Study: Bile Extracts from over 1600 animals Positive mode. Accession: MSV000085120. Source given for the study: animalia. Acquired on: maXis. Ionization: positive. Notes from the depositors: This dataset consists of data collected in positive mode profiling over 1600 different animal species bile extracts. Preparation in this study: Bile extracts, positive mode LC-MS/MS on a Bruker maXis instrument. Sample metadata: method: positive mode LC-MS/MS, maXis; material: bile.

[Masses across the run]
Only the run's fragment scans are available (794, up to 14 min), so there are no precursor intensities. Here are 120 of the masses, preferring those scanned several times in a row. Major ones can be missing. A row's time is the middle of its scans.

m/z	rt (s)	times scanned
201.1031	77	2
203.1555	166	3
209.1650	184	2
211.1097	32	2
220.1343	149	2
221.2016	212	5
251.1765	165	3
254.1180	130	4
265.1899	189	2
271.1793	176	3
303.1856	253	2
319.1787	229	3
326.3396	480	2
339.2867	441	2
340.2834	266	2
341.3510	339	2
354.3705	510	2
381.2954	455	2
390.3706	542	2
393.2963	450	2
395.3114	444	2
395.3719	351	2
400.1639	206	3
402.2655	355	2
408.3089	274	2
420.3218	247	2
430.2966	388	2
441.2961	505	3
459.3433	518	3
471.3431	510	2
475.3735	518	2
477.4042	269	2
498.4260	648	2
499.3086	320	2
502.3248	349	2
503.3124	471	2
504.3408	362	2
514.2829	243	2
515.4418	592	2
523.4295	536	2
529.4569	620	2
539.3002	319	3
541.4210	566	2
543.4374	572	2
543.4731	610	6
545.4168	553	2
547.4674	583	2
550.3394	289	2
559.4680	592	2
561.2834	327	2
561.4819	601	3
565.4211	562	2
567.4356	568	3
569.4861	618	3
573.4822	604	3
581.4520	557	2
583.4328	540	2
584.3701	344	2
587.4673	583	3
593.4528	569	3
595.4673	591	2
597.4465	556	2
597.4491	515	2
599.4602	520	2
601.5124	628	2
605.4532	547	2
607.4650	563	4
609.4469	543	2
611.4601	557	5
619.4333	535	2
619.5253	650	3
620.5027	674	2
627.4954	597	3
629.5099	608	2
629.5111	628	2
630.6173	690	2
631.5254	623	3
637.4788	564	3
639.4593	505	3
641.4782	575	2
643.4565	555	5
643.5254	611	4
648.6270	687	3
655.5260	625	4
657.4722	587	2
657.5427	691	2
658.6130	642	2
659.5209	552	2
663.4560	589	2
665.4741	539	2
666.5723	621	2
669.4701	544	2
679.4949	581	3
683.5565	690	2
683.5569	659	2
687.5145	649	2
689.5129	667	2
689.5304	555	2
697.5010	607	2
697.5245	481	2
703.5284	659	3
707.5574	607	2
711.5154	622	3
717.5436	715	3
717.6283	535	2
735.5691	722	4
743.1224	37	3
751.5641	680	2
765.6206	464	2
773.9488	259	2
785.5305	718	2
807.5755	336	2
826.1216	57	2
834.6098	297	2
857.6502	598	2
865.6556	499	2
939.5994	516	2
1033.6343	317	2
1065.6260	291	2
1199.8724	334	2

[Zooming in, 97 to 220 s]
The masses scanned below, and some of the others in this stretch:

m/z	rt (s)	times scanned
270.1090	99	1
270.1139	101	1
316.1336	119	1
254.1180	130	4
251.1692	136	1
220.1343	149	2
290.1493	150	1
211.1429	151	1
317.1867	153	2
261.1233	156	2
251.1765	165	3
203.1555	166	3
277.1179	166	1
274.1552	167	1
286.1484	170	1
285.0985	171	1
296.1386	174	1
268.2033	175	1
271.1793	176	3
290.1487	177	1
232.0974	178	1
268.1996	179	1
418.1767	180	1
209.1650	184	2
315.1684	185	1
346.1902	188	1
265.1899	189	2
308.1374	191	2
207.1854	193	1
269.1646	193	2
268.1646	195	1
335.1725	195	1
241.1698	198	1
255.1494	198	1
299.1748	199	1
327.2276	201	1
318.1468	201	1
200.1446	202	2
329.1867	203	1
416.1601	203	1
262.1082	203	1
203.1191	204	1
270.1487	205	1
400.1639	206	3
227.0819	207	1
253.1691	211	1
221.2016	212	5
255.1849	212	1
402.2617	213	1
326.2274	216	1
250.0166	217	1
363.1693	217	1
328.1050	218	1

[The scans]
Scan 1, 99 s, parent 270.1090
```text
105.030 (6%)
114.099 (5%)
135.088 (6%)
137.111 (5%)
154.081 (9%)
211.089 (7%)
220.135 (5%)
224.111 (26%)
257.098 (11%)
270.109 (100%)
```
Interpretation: Ion formula C14H17NNaO3+; adduct and structure open. Another ion of the same compound would help confirm this.

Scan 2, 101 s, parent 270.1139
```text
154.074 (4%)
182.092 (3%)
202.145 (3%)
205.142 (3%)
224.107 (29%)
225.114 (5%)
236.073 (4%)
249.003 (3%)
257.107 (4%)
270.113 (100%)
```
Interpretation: Ranked ion formulas (unconfirmed): C16H16NO3+, score 0.62. The first would be C16H15NO3 as [M+H]+. Assuming C16H16NO3+: assigned ions: 236.073 C15H10NO2+, 224.107 C15H14NO+.

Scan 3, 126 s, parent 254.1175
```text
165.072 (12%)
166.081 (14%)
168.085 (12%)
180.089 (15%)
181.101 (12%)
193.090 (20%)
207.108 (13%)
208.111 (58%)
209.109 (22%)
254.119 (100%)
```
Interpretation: Likely formula C16H15NO2 ([M+H]+, ion C16H16NO2+). Estimated probability 0.87.
Assigned peaks:
  254.119: precursor
  208.111: C15H14N+
  181.101: C14H13+
  165.072: C13H9+

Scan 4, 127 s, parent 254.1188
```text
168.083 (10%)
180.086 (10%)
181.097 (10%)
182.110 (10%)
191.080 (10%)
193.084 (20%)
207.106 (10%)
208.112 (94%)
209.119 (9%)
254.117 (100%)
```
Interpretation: Likely formula C16H15NO2 ([M+H]+, ion C16H16NO2+). This scan alone may not settle the call. Estimated probability 0.90.
Assigned peaks:
  254.117: precursor
  208.112: C15H14N+
  168.083: C12H10N+

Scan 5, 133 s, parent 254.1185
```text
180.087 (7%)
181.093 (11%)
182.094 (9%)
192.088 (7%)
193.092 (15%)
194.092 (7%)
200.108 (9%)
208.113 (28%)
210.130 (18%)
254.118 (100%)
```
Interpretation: Ion formula C16H16NO2+; adduct and structure open. This scan alone may not settle the call.

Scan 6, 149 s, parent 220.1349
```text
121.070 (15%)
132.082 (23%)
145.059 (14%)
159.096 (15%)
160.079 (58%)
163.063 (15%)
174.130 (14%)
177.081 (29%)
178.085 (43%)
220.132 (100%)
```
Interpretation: Tentative composition C13H18NO2+. This scan alone may not settle the call.

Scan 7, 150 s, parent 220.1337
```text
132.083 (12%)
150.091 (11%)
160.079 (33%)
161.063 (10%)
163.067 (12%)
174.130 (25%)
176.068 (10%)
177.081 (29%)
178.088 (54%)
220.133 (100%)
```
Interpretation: Tentative composition C13H18NO2+.

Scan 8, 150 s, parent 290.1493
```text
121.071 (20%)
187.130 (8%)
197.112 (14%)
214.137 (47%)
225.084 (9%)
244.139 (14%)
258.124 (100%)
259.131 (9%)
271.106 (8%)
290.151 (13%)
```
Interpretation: Likely formula C15H19N3O3 ([M+H]+, ion C15H20N3O3+). Estimated probability 0.79.
Assigned peaks:
  290.151: precursor
  258.124: C14H16N3O2+

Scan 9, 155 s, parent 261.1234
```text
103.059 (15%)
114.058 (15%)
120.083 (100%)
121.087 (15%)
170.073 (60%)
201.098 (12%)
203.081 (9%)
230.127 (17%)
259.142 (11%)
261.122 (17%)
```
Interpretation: Likely formula C14H16N2O3 ([M+H]+, ion C14H17N2O3+). Some main peaks are unassigned, so the spectrum may be mixed.

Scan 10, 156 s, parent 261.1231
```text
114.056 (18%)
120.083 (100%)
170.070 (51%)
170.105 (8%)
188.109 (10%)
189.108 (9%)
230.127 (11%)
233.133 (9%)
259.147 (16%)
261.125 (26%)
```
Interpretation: Likely formula C14H16N2O3 ([M+H]+, ion C14H17N2O3+). Some main peaks are unassigned, so the spectrum may be mixed.

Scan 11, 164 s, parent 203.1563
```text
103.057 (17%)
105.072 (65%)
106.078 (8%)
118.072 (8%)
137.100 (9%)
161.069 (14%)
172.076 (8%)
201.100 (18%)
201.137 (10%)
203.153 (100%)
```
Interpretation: No confident match or formula.

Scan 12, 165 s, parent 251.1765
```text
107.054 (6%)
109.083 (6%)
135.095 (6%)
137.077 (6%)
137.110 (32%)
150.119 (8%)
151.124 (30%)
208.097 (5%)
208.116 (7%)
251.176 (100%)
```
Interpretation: Tentative composition C14H23N2O2+. This scan alone may not settle the call.

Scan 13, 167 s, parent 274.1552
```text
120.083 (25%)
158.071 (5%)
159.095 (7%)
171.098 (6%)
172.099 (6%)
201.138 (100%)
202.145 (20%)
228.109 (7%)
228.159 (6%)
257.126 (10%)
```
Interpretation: Ranked ion formulas (unconfirmed): C15H20N3O2+, score 0.83. The first would be C15H19N3O2 as [M+H]+. Assuming C15H20N3O2+: assigned product ions: 257.126 C15H17N2O2+, 201.138 C13H17N2+, 158.071 C9H8N3+.

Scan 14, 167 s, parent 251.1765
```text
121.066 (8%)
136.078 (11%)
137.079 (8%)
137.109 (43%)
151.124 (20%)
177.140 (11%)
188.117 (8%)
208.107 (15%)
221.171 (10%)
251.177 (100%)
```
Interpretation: Tentative composition C14H23N2O2+. This scan alone may not settle the call.

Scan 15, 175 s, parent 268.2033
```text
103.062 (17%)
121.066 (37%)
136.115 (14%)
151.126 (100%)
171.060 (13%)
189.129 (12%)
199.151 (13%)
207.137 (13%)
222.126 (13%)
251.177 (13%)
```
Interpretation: Ranked ion formulas (unconfirmed): C12H31NO3P+, score 0.37. Precursor loses NH3 to 251.177.

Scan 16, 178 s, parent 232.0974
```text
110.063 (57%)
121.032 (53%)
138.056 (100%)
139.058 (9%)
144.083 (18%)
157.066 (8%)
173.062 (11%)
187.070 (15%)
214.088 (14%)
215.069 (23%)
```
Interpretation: Tentative composition C13H14NO3+. This spectrum alone may not be enough to confirm it. Some main peaks are unassigned, so the spectrum may be mixed.

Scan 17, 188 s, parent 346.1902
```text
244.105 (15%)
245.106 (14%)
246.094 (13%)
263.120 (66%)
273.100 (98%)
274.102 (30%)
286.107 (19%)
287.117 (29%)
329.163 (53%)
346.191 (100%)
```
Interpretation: Tentative composition C22H24N3O+. Estimated probability 0.51.
Assigned peaks:
  346.191: precursor
  329.163: C22H21N2O+
  287.117: C19H15N2O+
  273.100: C18H13N2O+
  263.120: C17H15N2O+
  246.094: C17H12NO+
  245.106: C17H13N2+

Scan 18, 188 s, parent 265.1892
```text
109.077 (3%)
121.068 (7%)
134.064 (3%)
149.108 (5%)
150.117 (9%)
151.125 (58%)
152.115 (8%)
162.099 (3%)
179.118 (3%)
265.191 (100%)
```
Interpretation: Ranked ion formulas (unconfirmed): C15H25N2O2+, score 0.66. The first would be C15H24N2O2 as [M+H]+. Assuming C15H25N2O2+: fragments: 179.118 C10H15N2O+, 151.125 C9H15N2+, 149.108 C9H13N2+, 109.077 C6H9N2+.

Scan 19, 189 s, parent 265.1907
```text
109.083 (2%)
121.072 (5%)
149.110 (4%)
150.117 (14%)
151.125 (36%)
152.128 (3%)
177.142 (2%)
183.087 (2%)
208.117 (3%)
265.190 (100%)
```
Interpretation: Ranked ion formulas (unconfirmed): C15H25N2O2+, score 0.71; C13H30O3P+, score 0.19. The first would be C15H24N2O2 as [M+H]+. Small ions: 151.125 C9H15N2+.

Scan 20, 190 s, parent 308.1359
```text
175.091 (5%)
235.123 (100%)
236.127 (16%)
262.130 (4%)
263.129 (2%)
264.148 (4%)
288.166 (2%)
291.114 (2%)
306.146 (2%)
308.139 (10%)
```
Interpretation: Ranked ion formulas (unconfirmed): C11H23N3O5P+, score 0.09.

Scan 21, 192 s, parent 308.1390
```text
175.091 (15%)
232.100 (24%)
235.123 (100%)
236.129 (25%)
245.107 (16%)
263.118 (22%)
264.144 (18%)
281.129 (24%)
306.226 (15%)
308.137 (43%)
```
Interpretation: Tentative composition C18H18N3O2+. Estimated probability 0.52.
Assigned peaks:
  308.137: precursor
  281.129: C17H17N2O2+
  263.118: C17H15N2O+
  245.107: C17H13N2+
  235.123: C16H15N2+

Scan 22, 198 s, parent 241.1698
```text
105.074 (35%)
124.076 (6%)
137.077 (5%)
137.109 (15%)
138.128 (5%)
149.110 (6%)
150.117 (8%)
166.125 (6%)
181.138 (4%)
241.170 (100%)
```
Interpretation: Tentative composition C16H21N2+.

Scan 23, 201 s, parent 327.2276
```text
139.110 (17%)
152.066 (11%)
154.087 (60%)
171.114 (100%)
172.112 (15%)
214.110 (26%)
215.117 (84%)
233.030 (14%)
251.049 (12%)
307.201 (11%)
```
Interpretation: Ranked ion formulas (unconfirmed): C17H31N2O4+, score 0.44.

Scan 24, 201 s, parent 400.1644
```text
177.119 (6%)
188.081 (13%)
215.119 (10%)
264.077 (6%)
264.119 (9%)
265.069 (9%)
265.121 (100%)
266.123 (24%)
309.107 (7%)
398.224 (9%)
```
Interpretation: Likely formula C24H21N3O3 ([M+H]+, ion C24H22N3O3+). This scan alone may not settle the call. Estimated probability 0.71.
Assigned peaks:
  265.121: C18H17O2+
  264.077: C15H10N3O2+
  215.119: C13H15N2O+
  188.081: C10H10N3O+

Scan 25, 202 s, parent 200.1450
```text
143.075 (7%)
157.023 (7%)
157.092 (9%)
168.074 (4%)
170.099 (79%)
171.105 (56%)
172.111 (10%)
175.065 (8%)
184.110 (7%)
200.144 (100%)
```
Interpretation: Ion formula C14H18N+; adduct and structure open. This scan alone may not settle the call.

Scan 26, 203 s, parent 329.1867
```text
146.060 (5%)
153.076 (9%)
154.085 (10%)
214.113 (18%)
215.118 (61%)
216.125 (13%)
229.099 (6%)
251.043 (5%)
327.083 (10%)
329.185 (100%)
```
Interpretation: Tentative composition C19H25N2O3+. This scan alone may not settle the call. Estimated probability 0.64.
Assigned peaks:
  329.185: precursor
  215.118: C13H15N2O+
  146.060: C9H8NO+
Chance of each structure for C19H24N2O3 [M+H]+:
  O=C(C1CCC(O)CC1)N1CC(=O)N2CCc3ccccc3C2C1 (0.30)
  other (0.70)

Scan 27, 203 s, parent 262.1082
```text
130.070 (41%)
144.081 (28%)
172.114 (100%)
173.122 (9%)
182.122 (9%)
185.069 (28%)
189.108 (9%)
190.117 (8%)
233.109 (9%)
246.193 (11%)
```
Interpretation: Tentative composition C14H16NO4+. Estimated probability 0.52.
Assigned peaks:
  172.114: C12H14N+
  144.081: C10H10N+

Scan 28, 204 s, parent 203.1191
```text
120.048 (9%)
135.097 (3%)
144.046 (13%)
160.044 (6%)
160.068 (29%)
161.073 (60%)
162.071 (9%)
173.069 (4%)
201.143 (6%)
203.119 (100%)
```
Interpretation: Tentative composition C12H15N2O+. This scan alone may not settle the call.

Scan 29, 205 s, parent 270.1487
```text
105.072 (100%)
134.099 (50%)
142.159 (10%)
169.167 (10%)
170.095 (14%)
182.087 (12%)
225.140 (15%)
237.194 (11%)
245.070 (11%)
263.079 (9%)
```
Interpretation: Tentative composition C17H20NO2+. Some main peaks are unassigned, so the spectrum may be mixed.

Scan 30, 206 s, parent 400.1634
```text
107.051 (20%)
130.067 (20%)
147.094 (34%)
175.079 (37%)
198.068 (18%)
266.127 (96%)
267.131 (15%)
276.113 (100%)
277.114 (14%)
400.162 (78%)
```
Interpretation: Likely formula C24H21N3O3 ([M+H]+, ion C24H22N3O3+). Estimated probability 0.75.
Assigned peaks:
  400.162: precursor
  276.113: C17H14N3O+
  266.127: C16H16N3O+
  130.067: C9H8N+
  107.051: C7H7O+

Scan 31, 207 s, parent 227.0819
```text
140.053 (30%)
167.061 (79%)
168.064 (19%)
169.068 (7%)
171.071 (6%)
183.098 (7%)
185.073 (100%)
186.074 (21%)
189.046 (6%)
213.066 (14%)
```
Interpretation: Likely formula C13H10N2O2 ([M+H]+, ion C13H11N2O2+). This scan alone may not settle the call. Estimated probability 0.92.
Assigned peaks:
  213.066: C12H9N2O2+
  185.073: C11H9N2O+
  167.061: C11H7N2+
Chance of each structure for C13H10N2O2 [M+H]+:
  methyl 9H-pyrido[3,4-b]indole-3-carboxylate, COC(=O)c1cc2c(cn1)[nH]c1ccccc12 (0.40)
  COC(=O)c1nccc2c1[nH]c1ccccc12 (0.11)
  other (0.49)

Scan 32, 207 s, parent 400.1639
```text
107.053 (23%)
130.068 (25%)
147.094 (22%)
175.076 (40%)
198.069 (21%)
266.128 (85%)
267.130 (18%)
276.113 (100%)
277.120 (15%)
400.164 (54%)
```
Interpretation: Likely formula C24H21N3O3 ([M+H]+, ion C24H22N3O3+). Estimated probability 0.74.
Assigned peaks:
  400.164: precursor
  276.113: C17H14N3O+
  266.128: C16H16N3O+
  175.076: C11H11O2+

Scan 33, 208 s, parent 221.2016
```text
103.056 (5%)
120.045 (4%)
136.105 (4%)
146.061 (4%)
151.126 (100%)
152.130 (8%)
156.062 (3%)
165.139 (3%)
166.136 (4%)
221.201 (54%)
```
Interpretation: Ion formula C14H25N2+; adduct and structure open. This scan alone may not settle the call. Some main peaks are unassigned, so the spectrum may be mixed.

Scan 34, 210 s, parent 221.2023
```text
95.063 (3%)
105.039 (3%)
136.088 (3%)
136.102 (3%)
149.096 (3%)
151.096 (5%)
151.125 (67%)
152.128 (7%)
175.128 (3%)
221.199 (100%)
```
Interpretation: Ion formula C14H25N2+; adduct and structure open. This scan alone may not settle the call.

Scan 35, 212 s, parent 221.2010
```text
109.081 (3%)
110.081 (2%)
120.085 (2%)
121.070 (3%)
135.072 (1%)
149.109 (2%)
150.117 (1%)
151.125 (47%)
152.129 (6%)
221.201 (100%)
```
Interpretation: Tentative composition C14H25N2+. This spectrum alone may not be enough to confirm it. Estimated probability 0.67.
Assigned peaks:
  221.201: precursor
  151.125: C9H15N2+
  149.109: C9H13N2+

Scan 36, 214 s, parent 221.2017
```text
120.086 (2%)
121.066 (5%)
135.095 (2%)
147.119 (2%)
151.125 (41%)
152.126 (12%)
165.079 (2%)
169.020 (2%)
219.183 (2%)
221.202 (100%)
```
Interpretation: Ranked ion formulas (unconfirmed): C14H25N2+, score 0.10. Small ions: 151.125 C9H15N2+.

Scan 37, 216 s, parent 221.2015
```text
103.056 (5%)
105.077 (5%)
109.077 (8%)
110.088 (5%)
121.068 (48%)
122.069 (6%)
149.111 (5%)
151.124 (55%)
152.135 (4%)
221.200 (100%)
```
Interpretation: Ion formula C14H25N2+; adduct and structure open. This scan alone may not settle the call. Estimated probability 0.97.
Assigned peaks:
  221.200: precursor
  151.124: C9H15N2+
  109.077: C6H9N2+
  103.056: C8H7+

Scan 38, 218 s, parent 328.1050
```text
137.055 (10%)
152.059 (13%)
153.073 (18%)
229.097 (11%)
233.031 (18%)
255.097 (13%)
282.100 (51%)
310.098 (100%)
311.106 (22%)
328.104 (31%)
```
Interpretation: Ranked ion formulas (unconfirmed): C14H19ClN3O4+, score 0.20. Precursor loses H2O to 310.098, CH2O2 to 282.100.

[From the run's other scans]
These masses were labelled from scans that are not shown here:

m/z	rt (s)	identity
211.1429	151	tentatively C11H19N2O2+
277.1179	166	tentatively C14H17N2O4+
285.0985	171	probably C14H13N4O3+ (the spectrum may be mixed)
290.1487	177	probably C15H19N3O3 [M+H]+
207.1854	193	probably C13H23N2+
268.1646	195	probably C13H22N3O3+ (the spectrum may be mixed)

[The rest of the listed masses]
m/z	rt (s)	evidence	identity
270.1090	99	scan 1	probably C14H17NNaO3+
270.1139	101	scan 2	unlabelled
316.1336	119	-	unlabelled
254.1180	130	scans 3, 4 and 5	probably C16H15NO2 [M+H]+
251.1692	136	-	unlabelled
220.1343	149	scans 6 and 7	tentatively C13H18NO2+
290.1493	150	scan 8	probably C15H19N3O3 [M+H]+
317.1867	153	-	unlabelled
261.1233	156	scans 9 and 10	probably C14H16N2O3 [M+H]+ (the spectrum may be mixed)
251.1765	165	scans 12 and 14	tentatively C14H23N2O2+
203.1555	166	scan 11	unlabelled
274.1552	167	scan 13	unlabelled
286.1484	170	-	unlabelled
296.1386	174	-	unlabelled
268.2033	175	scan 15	unlabelled
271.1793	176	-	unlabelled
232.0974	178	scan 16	tentatively C13H14NO3+ (the spectrum may be mixed)
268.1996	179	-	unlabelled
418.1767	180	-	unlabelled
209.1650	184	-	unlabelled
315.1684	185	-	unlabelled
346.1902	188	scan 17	tentatively C22H24N3O+
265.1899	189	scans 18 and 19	unlabelled
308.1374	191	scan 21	tentatively C18H18N3O2+
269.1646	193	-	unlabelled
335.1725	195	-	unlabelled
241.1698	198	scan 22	tentatively C16H21N2+
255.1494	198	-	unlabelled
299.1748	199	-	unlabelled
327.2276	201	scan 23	unlabelled
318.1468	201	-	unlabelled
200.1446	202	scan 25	probably C14H18N+
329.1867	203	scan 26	tentatively C19H25N2O3+
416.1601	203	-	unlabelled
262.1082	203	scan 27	tentatively C14H16NO4+
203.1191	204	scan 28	tentatively C12H15N2O+
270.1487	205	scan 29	tentatively C17H20NO2+ (the spectrum may be mixed)
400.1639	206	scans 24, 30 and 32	probably C24H21N3O3 [M+H]+
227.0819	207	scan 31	probably C13H10N2O2 [M+H]+
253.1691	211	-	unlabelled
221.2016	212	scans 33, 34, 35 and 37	probably C14H25N2+ (the spectrum may be mixed)
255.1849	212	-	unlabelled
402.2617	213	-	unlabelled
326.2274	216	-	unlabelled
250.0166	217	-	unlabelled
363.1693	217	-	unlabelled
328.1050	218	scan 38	unlabelled